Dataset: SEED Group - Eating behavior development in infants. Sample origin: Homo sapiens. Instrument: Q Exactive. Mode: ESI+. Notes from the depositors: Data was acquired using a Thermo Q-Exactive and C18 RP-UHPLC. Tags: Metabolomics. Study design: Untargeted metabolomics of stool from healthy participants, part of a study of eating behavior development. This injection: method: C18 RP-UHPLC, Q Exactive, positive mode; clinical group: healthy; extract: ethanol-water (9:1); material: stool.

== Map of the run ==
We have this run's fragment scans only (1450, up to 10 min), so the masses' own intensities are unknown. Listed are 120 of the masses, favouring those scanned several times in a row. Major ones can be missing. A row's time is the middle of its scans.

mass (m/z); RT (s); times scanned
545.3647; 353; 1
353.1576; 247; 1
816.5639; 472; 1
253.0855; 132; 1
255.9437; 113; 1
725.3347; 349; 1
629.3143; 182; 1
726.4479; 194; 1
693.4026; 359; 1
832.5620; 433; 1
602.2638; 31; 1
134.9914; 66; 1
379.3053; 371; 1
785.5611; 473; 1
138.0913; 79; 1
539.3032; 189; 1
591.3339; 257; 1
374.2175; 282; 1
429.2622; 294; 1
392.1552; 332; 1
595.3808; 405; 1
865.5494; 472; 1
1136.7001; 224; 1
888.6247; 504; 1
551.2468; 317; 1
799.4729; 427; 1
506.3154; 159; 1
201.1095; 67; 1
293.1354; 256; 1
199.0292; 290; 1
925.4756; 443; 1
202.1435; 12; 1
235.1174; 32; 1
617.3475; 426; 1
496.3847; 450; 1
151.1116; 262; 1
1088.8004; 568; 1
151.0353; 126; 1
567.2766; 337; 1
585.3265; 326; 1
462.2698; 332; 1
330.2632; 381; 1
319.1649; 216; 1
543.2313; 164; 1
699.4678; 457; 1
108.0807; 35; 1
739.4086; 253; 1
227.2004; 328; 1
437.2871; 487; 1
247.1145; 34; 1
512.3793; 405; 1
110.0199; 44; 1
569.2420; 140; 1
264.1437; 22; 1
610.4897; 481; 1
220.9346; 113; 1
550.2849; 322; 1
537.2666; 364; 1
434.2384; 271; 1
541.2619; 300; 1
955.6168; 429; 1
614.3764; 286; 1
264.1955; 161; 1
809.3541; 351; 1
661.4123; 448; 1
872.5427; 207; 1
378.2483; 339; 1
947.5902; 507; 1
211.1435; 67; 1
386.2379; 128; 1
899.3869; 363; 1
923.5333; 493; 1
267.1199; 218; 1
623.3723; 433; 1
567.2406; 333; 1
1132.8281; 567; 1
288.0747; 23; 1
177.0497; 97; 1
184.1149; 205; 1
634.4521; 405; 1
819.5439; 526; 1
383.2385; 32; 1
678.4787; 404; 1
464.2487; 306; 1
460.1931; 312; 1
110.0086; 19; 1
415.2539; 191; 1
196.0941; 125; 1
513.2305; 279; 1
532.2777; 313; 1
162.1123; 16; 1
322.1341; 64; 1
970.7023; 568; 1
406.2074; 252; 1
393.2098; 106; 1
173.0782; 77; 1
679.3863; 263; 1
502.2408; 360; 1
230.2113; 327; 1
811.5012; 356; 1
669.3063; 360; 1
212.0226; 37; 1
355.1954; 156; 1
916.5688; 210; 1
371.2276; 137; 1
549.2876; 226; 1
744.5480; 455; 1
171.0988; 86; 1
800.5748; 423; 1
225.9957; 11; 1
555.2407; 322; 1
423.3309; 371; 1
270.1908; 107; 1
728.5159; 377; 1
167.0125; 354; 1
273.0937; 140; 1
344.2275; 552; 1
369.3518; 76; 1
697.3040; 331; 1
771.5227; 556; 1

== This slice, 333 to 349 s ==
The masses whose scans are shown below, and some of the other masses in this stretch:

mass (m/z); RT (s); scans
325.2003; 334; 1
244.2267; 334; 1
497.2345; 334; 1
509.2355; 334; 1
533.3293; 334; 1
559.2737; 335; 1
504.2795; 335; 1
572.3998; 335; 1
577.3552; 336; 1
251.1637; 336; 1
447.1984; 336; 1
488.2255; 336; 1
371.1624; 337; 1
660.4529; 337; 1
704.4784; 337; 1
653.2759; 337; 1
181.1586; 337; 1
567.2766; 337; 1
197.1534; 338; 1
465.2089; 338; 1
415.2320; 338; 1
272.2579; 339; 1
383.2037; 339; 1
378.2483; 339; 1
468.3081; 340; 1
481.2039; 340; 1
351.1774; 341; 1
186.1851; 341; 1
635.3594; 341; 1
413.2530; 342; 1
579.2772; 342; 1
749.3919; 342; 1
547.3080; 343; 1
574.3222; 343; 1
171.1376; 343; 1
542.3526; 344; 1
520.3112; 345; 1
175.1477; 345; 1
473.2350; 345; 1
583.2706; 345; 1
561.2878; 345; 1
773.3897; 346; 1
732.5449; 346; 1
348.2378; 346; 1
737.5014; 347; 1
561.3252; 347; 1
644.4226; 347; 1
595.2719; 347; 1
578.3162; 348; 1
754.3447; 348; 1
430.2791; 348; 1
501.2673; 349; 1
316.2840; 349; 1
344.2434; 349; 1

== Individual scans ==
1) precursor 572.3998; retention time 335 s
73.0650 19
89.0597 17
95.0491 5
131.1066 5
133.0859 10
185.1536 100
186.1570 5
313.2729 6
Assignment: [M+NH4]+ of C27H54O11; best candidate, uncertain: CCCCCCCCC(=O)OCCOCCOCCOCCOCCOCCOCCOCCOCCO. Likely class: Fatty Acyls.
Structure candidates for C27H54O11 [M+NH4]+, most likely first:
- CCCCCCCCC(=O)OCCOCCOCCOCCOCCOCCOCCOCCOCCO 0.64
- not listed 0.36
Peaks:
- 313.2729: C19H37O3+
- 185.1536: C11H21O2+
- 131.1066: C7H15O2+
- 95.0491: C6H7O+
- 89.0597: C4H9O2+
- 73.0650: C4H9O+

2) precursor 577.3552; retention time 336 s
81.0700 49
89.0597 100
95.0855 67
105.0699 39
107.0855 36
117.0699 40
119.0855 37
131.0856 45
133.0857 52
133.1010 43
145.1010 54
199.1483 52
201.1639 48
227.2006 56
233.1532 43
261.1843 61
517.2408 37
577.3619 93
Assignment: Elutes with scan 1, and the two masses fit one molecule, C27H54O11, as [M+NH4]+ there and [M+Na]+ here. Without that clue: By mass alone: 145.1010 C11H13+, 131.0856 C10H11+, 119.0855 C9H11+, 117.0699 C9H9+, 107.0855 C8H11+, 105.0699 C8H9+, 95.0855 C7H11+, 89.0597 C4H9O2+, 81.0700 C6H9+. No formula scored well. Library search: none.

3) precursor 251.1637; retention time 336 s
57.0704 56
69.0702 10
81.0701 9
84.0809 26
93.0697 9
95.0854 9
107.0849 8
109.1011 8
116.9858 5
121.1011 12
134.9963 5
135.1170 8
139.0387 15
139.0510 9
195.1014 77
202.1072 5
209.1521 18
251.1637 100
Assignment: Losses from the precursor: C2H2O to 209.1521, C4H8 to 195.1014. By mass alone: 139.0387 C7H7O3+, 135.1170 C10H15+, 121.1011 C9H13+, 109.1011 C8H13+, 107.0849 C8H11+, 95.0854 C7H11+, 93.0697 C7H9+, 84.0809 C5H10N+, 81.0701 C6H9+, 69.0702 C5H9+, 57.0704 C4H9+. No formula scored well. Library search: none.

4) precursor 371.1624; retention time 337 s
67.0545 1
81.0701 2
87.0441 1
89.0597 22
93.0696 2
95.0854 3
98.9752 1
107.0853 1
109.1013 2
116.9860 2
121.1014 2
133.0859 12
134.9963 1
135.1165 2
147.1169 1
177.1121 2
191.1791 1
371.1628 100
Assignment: By mass alone: 147.1169 C11H15+, 135.1165 C10H15+, 121.1014 C9H13+, 109.1013 C8H13+, 107.0853 C8H11+, 95.0854 C7H11+, 93.0696 C7H9+, 89.0597 C4H9O2+, 87.0441 C4H7O2+, 81.0701 C6H9+, 67.0545 C5H7+. No formula scored well. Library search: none.

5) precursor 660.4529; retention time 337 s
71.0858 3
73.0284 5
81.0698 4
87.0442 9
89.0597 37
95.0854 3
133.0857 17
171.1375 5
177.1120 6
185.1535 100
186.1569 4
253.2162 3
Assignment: [M+NH4]+ of C31H62O13, probably CCCCCCCCC(=O)OCCOCCOCCOCCOCCOCCOCCOCCOCCOCCOCCO. Likely class: Fatty Acyls.
Structure candidates for C31H62O13 [M+NH4]+, most likely first:
- CCCCCCCCC(=O)OCCOCCOCCOCCOCCOCCOCCOCCOCCOCCOCCO 0.70
- not listed 0.30
Peaks:
- 185.1535: C11H21O2+
- 177.1120: C8H17O4+
- 171.1375: C10H19O2+
- 89.0597: C4H9O2+
- 87.0442: C4H7O2+
- 73.0284: C3H5O2+

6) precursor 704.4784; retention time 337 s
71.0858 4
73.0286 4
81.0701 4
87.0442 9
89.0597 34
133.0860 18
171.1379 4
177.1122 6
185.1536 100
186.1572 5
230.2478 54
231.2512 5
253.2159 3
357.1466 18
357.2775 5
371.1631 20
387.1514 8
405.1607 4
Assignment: Composition C33H70NO14+; not identified further. Likely class: Fatty Acyls. A better scan would help confirm this.
Peaks:
- 357.2775: C24H37O2+
- 230.2478: C14H32NO+
- 185.1536: C11H21O2+
- 177.1122: C8H17O4+
- 89.0597: C4H9O2+
- 87.0442: C4H7O2+
- 81.0701: C6H9+
- 73.0286: C3H5O2+

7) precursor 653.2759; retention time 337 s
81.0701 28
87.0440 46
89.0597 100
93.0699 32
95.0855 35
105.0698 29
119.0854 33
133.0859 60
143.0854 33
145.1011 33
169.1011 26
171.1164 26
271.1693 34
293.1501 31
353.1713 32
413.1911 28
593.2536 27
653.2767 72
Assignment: Losses from the precursor: C2H4O2 to 593.2536. Ranked ion formulas (unconfirmed): C27H45N2O16+ 0.64. Assuming C27H45N2O16+: peaks explained: 593.2536 C25H41N2O14+, 413.1911 C19H29N2O8+, 353.1713 C17H25N2O6+, 293.1501 C15H21N2O4+, 271.1693 C18H23O2+, 171.1164 C13H15+, 169.1011 C13H13+, 145.1011 C11H13+, 143.0854 C11H11+, 119.0854 C9H11+, 105.0698 C8H9+, 95.0855 C7H11+, 93.0699 C7H9+, 89.0597 C4H9O2+, 87.0440 C4H7O2+, 81.0701 C6H9+. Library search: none.

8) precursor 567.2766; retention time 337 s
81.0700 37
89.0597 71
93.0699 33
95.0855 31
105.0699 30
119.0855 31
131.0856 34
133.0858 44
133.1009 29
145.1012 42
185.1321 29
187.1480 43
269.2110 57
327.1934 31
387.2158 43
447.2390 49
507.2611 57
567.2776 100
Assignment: C27H44NaO11+; most likely C27H44O11 as [M+Na]+. No structure assigned. Another ion of the same compound would help confirm this.
Peaks:
- 567.2776: precursor
- 447.2390: C25H35O7+
- 327.1934: C19H28NaO3+
- 269.2110: C16H29O3+
- 187.1480: C14H19+
- 185.1321: C14H17+
- 145.1012: C11H13+
- 131.0856: C10H11+
- 119.0855: C9H11+
- 105.0699: C8H9+
- 95.0855: C7H11+
- 93.0699: C7H9+
- 89.0597: C4H9O2+
- 81.0700: C6H9+

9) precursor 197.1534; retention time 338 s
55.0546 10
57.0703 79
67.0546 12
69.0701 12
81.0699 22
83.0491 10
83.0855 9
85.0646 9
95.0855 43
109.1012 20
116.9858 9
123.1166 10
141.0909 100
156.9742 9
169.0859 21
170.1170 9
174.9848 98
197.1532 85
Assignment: C12H21O2+; most likely C12H20O2 as [M+H]+. No structure assigned.
Peaks:
- 197.1532: precursor
- 141.0909: C8H13O2+ (loss of C4H8)
- 123.1166: C9H15+ (loss of C3H6O2)
- 109.1012: C8H13+ (loss of C4H8O2)
- 95.0855: C7H11+
- 85.0646: C5H9O+
- 83.0855: C6H11+
- 83.0491: C5H7O+
- 81.0699: C6H9+
- 69.0701: C5H9+
- 67.0546: C5H7+
- 57.0703: C4H9+
- 55.0546: C4H7+

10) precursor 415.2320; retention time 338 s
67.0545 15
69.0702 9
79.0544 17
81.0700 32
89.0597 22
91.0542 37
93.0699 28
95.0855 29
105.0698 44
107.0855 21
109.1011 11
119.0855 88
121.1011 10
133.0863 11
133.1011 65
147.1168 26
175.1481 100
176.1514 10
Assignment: C21H35O8+; most likely C21H34O8 as [M+H]+. No structure assigned.
Structure candidates for C21H34O8 [M+H]+, most likely first:
- CC(=O)OC(C)C=CC1=C(C)CC(OC2OC(CO)C(O)C(O)C2O)CC1(C)C (in silico) 0.11
- not listed 0.89
Peaks:
- 175.1481: C13H19+
- 147.1168: C11H15+
- 121.1011: C9H13+
- 119.0855: C9H11+
- 109.1011: C8H13+
- 107.0855: C8H11+
- 105.0698: C8H9+
- 95.0855: C7H11+
- 93.0699: C7H9+
- 91.0542: C7H7+
- 89.0597: C4H9O2+
- 81.0700: C6H9+
- 79.0544: C6H7+
- 69.0702: C5H9+
- 67.0545: C5H7+

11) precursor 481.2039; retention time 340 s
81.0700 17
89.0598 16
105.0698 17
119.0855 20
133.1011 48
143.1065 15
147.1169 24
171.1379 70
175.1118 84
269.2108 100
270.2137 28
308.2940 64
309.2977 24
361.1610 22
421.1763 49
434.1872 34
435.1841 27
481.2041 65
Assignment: C22H34NaO10+; most likely C22H34O10 as [M+Na]+. No structure assigned.
Peaks:
- 481.2041: precursor
- 361.1610: C18H26NaO6+
- 269.2108: C16H29O3+
- 175.1118: C12H15O+
- 171.1379: C10H19O2+
- 147.1169: C11H15+
- 143.1065: C8H15O2+
- 119.0855: C9H11+
- 105.0698: C8H9+
- 89.0598: C4H9O2+
- 81.0700: C6H9+

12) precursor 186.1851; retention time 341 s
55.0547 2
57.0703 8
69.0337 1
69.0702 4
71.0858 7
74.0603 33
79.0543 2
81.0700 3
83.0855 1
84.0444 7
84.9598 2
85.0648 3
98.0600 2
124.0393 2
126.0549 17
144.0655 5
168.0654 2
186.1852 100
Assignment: C11H24NO+; most likely C11H23NO as [M+H]+. No structure assigned.
Peaks:
- 186.1852: precursor
- 85.0648: C5H9O+
- 83.0855: C6H11+
- 81.0700: C6H9+
- 79.0543: C6H7+
- 74.0603: C3H8NO+
- 71.0858: C5H11+
- 69.0702: C5H9+
- 69.0337: C4H5O+
- 57.0703: C4H9+
- 55.0547: C4H7+

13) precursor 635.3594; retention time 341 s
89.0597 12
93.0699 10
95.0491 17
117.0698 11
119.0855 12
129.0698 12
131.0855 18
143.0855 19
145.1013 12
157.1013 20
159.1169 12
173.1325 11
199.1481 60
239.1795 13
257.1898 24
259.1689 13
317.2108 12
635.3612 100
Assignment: C29H56NaO13+; most likely C29H56O13 as [M+Na]+. No structure assigned. Another ion of the same compound would help confirm this.
Peaks:
- 635.3612: precursor
- 317.2108: C20H29O3+
- 259.1689: C17H23O2+
- 257.1898: C18H25O+
- 239.1795: C18H23+
- 199.1481: C15H19+
- 173.1325: C13H17+
- 159.1169: C12H15+
- 157.1013: C12H13+
- 145.1013: C11H13+
- 143.0855: C11H11+
- 131.0855: C10H11+
- 129.0698: C10H9+
- 119.0855: C9H11+
- 117.0698: C9H9+
- 95.0491: C6H7O+
- 93.0699: C7H9+
- 89.0597: C4H9O2+

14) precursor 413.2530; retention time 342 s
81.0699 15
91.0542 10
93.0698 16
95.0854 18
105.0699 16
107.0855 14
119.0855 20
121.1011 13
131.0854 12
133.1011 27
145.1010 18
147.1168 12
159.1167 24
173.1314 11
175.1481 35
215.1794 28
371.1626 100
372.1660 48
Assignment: C22H37O7+; most likely C22H36O7 as [M+H]+. No structure assigned. A better scan would help confirm this.
Peaks:
- 215.1794: C16H23+
- 175.1481: C13H19+
- 159.1167: C12H15+
- 147.1168: C11H15+
- 145.1010: C11H13+
- 131.0854: C10H11+
- 121.1011: C9H13+
- 119.0855: C9H11+
- 107.0855: C8H11+
- 105.0699: C8H9+
- 95.0854: C7H11+
- 93.0698: C7H9+
- 91.0542: C7H7+
- 81.0699: C6H9+

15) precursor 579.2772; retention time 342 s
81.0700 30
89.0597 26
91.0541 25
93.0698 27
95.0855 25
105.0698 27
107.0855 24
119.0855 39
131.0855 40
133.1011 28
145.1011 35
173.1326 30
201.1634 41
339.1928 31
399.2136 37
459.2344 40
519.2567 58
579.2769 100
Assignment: Ion formula probably C28H44NaO11+.
Peaks:
- 579.2769: precursor
- 519.2567: C26H40NaO9+ (loss of C2H4O2)
- 459.2344: C24H36NaO7+
- 399.2136: C22H32NaO5+
- 339.1928: C20H28NaO3+
- 201.1634: C15H21+
- 173.1326: C13H17+
- 145.1011: C11H13+
- 131.0855: C10H11+
- 119.0855: C9H11+
- 107.0855: C8H11+
- 105.0698: C8H9+
- 95.0855: C7H11+
- 93.0698: C7H9+
- 91.0541: C7H7+
- 89.0597: C4H9O2+
- 81.0700: C6H9+

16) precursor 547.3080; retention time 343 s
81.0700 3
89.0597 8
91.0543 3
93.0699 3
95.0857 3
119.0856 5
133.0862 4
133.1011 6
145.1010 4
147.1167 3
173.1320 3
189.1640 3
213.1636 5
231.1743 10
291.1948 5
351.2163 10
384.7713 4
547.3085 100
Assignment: C25H48NaO11+; most likely C25H48O11 as [M+Na]+. No structure assigned. Another ion of the same compound would help confirm this.
Peaks:
- 547.3085: precursor
- 291.1948: C18H27O3+
- 231.1743: C16H23O+
- 213.1636: C16H21+
- 189.1640: C14H21+
- 173.1320: C13H17+
- 147.1167: C11H15+
- 145.1010: C11H13+
- 119.0856: C9H11+
- 95.0857: C7H11+
- 93.0699: C7H9+
- 91.0543: C7H7+
- 89.0597: C4H9O2+
- 81.0700: C6H9+

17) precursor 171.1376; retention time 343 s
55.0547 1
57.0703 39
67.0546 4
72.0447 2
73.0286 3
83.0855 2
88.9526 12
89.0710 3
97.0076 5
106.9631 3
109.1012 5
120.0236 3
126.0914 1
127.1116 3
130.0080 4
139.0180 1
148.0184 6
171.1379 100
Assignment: [M+H-H2O]+ of C10H20O3; a weak lead is 2-hydroxyethyl octanoate, CCCCCCCC(=O)OCCO or something close to it.
Structure candidates for C10H20O3 [M+H-H2O]+, most likely first:
- 2-hydroxyethyl octanoate, CCCCCCCC(=O)OCCO 0.28
- not listed 0.72
Peaks:
- 171.1379: precursor
- 127.1116: C8H15O+ (loss of C2H4O)
- 109.1012: C8H13+ (loss of C2H6O2)
- 83.0855: C6H11+ (loss of C4H8O2)
- 73.0286: C3H5O2+ (loss of C7H14)
- 67.0546: C5H7+
- 57.0703: C4H9+

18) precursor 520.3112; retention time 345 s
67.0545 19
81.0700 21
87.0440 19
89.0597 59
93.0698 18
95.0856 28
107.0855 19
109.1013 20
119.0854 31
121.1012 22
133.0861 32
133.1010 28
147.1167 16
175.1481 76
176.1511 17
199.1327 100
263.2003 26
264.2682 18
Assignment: Ion formula probably C23H47NNaO10+. Another ion of the same compound would help confirm this.
Peaks:
- 264.2682: C18H34N+
- 263.2003: C17H27O2+
- 199.1327: C11H19O3+
- 175.1481: C13H19+
- 147.1167: C11H15+
- 121.1012: C9H13+
- 119.0854: C9H11+
- 109.1013: C8H13+
- 107.0855: C8H11+
- 95.0856: C7H11+
- 93.0698: C7H9+
- 89.0597: C4H9O2+
- 87.0440: C4H7O2+
- 81.0700: C6H9+
- 67.0545: C5H7+

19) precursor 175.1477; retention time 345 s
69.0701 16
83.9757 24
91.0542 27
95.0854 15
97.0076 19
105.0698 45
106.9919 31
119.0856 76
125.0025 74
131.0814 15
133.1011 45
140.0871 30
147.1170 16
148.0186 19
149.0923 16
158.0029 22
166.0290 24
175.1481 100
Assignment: Losses from the precursor: C2H4 to 147.1170, C4H8 to 119.0856. By mass alone: 147.1170 C11H15+, 119.0856 C9H11+, 105.0698 C8H9+, 95.0854 C7H11+, 91.0542 C7H7+, 69.0701 C5H9+. No formula scored well. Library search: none.

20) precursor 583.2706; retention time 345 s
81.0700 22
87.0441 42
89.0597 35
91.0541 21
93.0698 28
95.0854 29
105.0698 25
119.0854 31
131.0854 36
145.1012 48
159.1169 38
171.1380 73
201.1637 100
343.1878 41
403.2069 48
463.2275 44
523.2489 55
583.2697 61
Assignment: Ion formula probably C27H44NaO12+. Another ion of the same compound would help confirm this.
Peaks:
- 583.2697: precursor
- 343.1878: C19H28NaO4+
- 201.1637: C15H21+
- 171.1380: C10H19O2+
- 159.1169: C12H15+
- 145.1012: C11H13+
- 131.0854: C10H11+
- 119.0854: C9H11+
- 105.0698: C8H9+
- 95.0854: C7H11+
- 93.0698: C7H9+
- 91.0541: C7H7+
- 89.0597: C4H9O2+
- 87.0441: C4H7O2+
- 81.0700: C6H9+

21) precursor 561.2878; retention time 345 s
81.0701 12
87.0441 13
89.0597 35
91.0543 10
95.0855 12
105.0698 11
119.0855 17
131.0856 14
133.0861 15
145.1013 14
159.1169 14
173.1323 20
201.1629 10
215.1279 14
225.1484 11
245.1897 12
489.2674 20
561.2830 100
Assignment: By mass alone: 173.1323 C13H17+, 159.1169 C12H15+, 145.1013 C11H13+, 131.0856 C10H11+, 119.0855 C9H11+, 105.0698 C8H9+, 95.0855 C7H11+, 91.0543 C7H7+, 89.0597 C4H9O2+, 87.0441 C4H7O2+, 81.0701 C6H9+. Ranked ion formulas (unconfirmed): C31H45O7S+ 0.43; C25H46NaO12+ 0.38. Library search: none.

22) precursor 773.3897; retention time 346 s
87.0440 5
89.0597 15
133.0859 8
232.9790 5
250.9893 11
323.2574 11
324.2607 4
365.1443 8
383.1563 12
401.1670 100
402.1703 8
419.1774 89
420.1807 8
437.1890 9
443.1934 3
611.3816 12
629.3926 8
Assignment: By mass alone: 89.0597 C4H9O2+. No formula scored well. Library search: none.

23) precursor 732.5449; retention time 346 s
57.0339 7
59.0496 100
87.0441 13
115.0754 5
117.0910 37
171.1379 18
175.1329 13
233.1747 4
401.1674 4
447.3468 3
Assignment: [M+NH4]+ of C36H74O13, probably PPG (12), CC(O)COC(C)COC(C)COC(C)COC(C)COC(C)COC(C)COC(C)COC(C)COC(C)COC(C)COC(C)CO. Likely class: Organooxygen compounds.
Structure candidates for C36H74O13 [M+NH4]+, most likely first:
- PPG (12), CC(O)COC(C)COC(C)COC(C)COC(C)COC(C)COC(C)COC(C)COC(C)COC(C)COC(C)COC(C)CO 0.86
- not listed 0.14
Peaks:
- 175.1329: C9H19O3+
- 171.1379: C10H19O2+
- 117.0910: C6H13O2+
- 115.0754: C6H11O2+
- 87.0441: C4H7O2+
- 59.0496: C3H7O+
- 57.0339: C3H5O+

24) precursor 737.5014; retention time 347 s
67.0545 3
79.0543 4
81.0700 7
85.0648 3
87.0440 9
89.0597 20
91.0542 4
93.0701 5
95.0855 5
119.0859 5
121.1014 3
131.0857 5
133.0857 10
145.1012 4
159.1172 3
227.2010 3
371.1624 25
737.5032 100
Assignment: Comes out with scan 23, and the two masses fit one molecule, C36H74O13, as [M+NH4]+ there and [M+Na]+ here. That would make the ion C36H74NaO13+.
Peaks:
- 737.5032: precursor
- 227.2010: C14H27O2+
- 159.1172: C12H15+
- 145.1012: C11H13+
- 131.0857: C10H11+
- 121.1014: C9H13+
- 119.0859: C9H11+
- 95.0855: C7H11+
- 93.0701: C7H9+
- 91.0542: C7H7+
- 89.0597: C4H9O2+
- 87.0440: C4H7O2+
- 85.0648: C5H9O+
- 81.0700: C6H9+
- 79.0543: C6H7+
- 67.0545: C5H7+

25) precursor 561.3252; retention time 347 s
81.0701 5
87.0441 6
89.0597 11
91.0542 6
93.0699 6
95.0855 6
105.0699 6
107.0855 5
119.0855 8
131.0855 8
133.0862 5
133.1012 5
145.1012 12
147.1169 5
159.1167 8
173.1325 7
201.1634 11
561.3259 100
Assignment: C26H50NaO11+; most likely C26H50O11 as [M+Na]+. No structure assigned. Another ion of the same compound would help confirm this.
Peaks:
- 561.3259: precursor
- 201.1634: C15H21+
- 173.1325: C13H17+
- 159.1167: C12H15+
- 147.1169: C11H15+
- 145.1012: C11H13+
- 131.0855: C10H11+
- 119.0855: C9H11+
- 107.0855: C8H11+
- 105.0699: C8H9+
- 95.0855: C7H11+
- 93.0699: C7H9+
- 91.0542: C7H7+
- 89.0597: C4H9O2+
- 87.0441: C4H7O2+
- 81.0701: C6H9+

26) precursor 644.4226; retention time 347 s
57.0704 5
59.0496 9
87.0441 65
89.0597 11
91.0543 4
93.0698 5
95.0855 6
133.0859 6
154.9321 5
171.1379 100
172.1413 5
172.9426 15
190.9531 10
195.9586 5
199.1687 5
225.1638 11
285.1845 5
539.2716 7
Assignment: Ion formula probably C30H62NO13+.
Structure candidates for C30H58O13 [M+NH4]+, most likely first:
- CCCCCCCC(=O)OCCOCCOCCOCCOCCOCCOCCOCCOCCOCCC(=O)OC 0.21
- CCCCCCCC(=O)OCCOCCOCCOCCOCCOCCOCCOCCOCCOCCOC(C)=O 0.07
- CCCCC(CC)C(=O)OCCOCCOCCOCCOCCOCCOCCOCCOCCOCCC(=O)OC 0.07
- CCCCC(CC)C(=O)OCCOCCOCCOCCOCCOCCOCCOCCOCCOCCOC(C)=O 0.03
- not listed 0.62
Peaks:
- 285.1845: C19H25O2+
- 225.1638: C17H21+
- 199.1687: C12H23O2+
- 171.1379: C10H19O2+
- 95.0855: C7H11+
- 93.0698: C7H9+
- 91.0543: C7H7+
- 89.0597: C4H9O2+
- 87.0441: C4H7O2+
- 59.0496: C3H7O+
- 57.0704: C4H9+

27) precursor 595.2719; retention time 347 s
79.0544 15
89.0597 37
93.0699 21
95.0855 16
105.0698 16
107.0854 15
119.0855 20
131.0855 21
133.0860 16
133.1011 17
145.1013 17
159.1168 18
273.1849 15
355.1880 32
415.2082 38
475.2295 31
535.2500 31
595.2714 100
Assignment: Ion formula probably C28H44NaO12+. Another ion of the same compound would help confirm this.
Peaks:
- 595.2714: precursor
- 535.2500: C26H40NaO10+ (loss of C2H4O2)
- 475.2295: C24H36NaO8+
- 415.2082: C22H32NaO6+
- 355.1880: C20H28NaO4+
- 273.1849: C18H25O2+
- 159.1168: C12H15+
- 145.1013: C11H13+
- 131.0855: C10H11+
- 119.0855: C9H11+
- 107.0854: C8H11+
- 105.0698: C8H9+
- 95.0855: C7H11+
- 93.0699: C7H9+
- 89.0597: C4H9O2+
- 79.0544: C6H7+

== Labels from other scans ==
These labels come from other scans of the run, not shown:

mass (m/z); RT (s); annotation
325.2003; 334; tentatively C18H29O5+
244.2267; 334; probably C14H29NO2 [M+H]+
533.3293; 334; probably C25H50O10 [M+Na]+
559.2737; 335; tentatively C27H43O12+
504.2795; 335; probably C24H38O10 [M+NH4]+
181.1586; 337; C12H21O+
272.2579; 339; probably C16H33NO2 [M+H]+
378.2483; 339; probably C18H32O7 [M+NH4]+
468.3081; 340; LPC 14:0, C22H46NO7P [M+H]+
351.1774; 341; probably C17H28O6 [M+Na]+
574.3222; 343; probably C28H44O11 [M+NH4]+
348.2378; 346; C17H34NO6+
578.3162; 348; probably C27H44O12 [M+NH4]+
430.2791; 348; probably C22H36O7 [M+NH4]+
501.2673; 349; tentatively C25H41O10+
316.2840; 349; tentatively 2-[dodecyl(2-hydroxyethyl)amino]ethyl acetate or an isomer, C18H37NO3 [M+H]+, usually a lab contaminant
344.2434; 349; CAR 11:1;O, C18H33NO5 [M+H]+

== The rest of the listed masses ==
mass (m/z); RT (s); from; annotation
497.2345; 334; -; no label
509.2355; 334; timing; probably [M+Na]+ of the molecule that gives 504.2795 (C24H38O10)
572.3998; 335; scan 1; tentatively CCCCCCCCC(=O)OCCOCCOCCOCCOCCOCCOCCOCCOCCO, C27H54O11 [M+NH4]+, usually a lab contaminant
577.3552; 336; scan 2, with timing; probably [M+Na]+ of the molecule that gives 572.3998 (tentatively CCCCCCCCC(=O)OCCOCCOCCOCCOCCOCCOCCOCCOCCO), usually a lab contaminant
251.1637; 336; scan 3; no label
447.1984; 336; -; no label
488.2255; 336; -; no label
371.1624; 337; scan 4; no label
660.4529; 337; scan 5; likely CCCCCCCCC(=O)OCCOCCOCCOCCOCCOCCOCCOCCOCCOCCOCCO, C31H62O13 [M+NH4]+, usually a lab contaminant
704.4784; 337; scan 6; probably C33H70NO14+
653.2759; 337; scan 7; no label
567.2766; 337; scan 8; probably C27H44O11 [M+Na]+
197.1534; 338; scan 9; probably C12H20O2 [M+H]+
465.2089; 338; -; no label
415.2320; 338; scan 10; probably C21H34O8 [M+H]+
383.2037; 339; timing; probably [M+Na]+ of the molecule that gives 378.2483 (C18H32O7)
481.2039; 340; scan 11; probably C22H34O10 [M+Na]+
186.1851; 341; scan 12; probably C11H23NO [M+H]+
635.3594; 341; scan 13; probably C29H56O13 [M+Na]+
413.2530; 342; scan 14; probably C22H36O7 [M+H]+
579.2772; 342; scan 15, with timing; probably [M+Na]+ of the molecule that gives 574.3222 (C28H44O11)
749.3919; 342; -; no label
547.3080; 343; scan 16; probably C25H48O11 [M+Na]+
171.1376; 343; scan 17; tentatively 2-hydroxyethyl octanoate or an isomer, C10H20O3 [M+H-H2O]+
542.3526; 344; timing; probably [M+NH4]+ of the molecule that gives 547.3080 (C25H48O11)
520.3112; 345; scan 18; tentatively C23H47NNaO10+
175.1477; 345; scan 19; no label
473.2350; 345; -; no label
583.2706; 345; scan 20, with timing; probably [M+Na]+ of the molecule that gives 578.3162 (C27H44O12)
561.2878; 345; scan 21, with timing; probably [M+H]+ of the molecule that gives 578.3162 (C27H44O12)
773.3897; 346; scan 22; no label
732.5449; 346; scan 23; likely PPG (12), C36H74O13 [M+NH4]+, usually a lab contaminant
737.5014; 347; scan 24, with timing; probably [M+Na]+ of the molecule that gives 732.5449 (likely PPG (12)), usually a lab contaminant
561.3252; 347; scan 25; probably C26H50O11 [M+Na]+
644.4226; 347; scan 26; tentatively C30H62NO13+
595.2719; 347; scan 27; tentatively C28H44NaO12+
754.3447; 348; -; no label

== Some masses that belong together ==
- At 335 s, 2 masses probably come from one molecule, C24H38O10: 504.2795 [M+NH4]+ and 509.2355 [M+Na]+.
- At 335 s, 2 masses probably come from one molecule, tentatively CCCCCCCCC(=O)OCCOCCOCCOCCOCCOCCOCCOCCOCCO (C27H54O11), usually a lab contaminant: 572.3998 [M+NH4]+ and 577.3552 [M+Na]+.
- At 339 s, 2 masses probably come from one molecule, C18H32O7: 378.2483 [M+NH4]+ and 383.2037 [M+Na]+.
- At 343 s, 2 masses probably come from one molecule, C25H48O11: 547.3080 [M+Na]+ and 542.3526 [M+NH4]+.
- At 343 s, 2 masses probably come from one molecule, C28H44O11: 574.3222 [M+NH4]+ and 579.2772 [M+Na]+.
- At 346 s, 2 masses probably come from one molecule, likely PPG (12) (C36H74O13), usually a lab contaminant: 732.5449 [M+NH4]+ and 737.5014 [M+Na]+.
- At 348 s, 3 masses probably come from one molecule, C27H44O12: 578.3162 [M+NH4]+, 561.2878 [M+H]+ and 583.2706 [M+Na]+.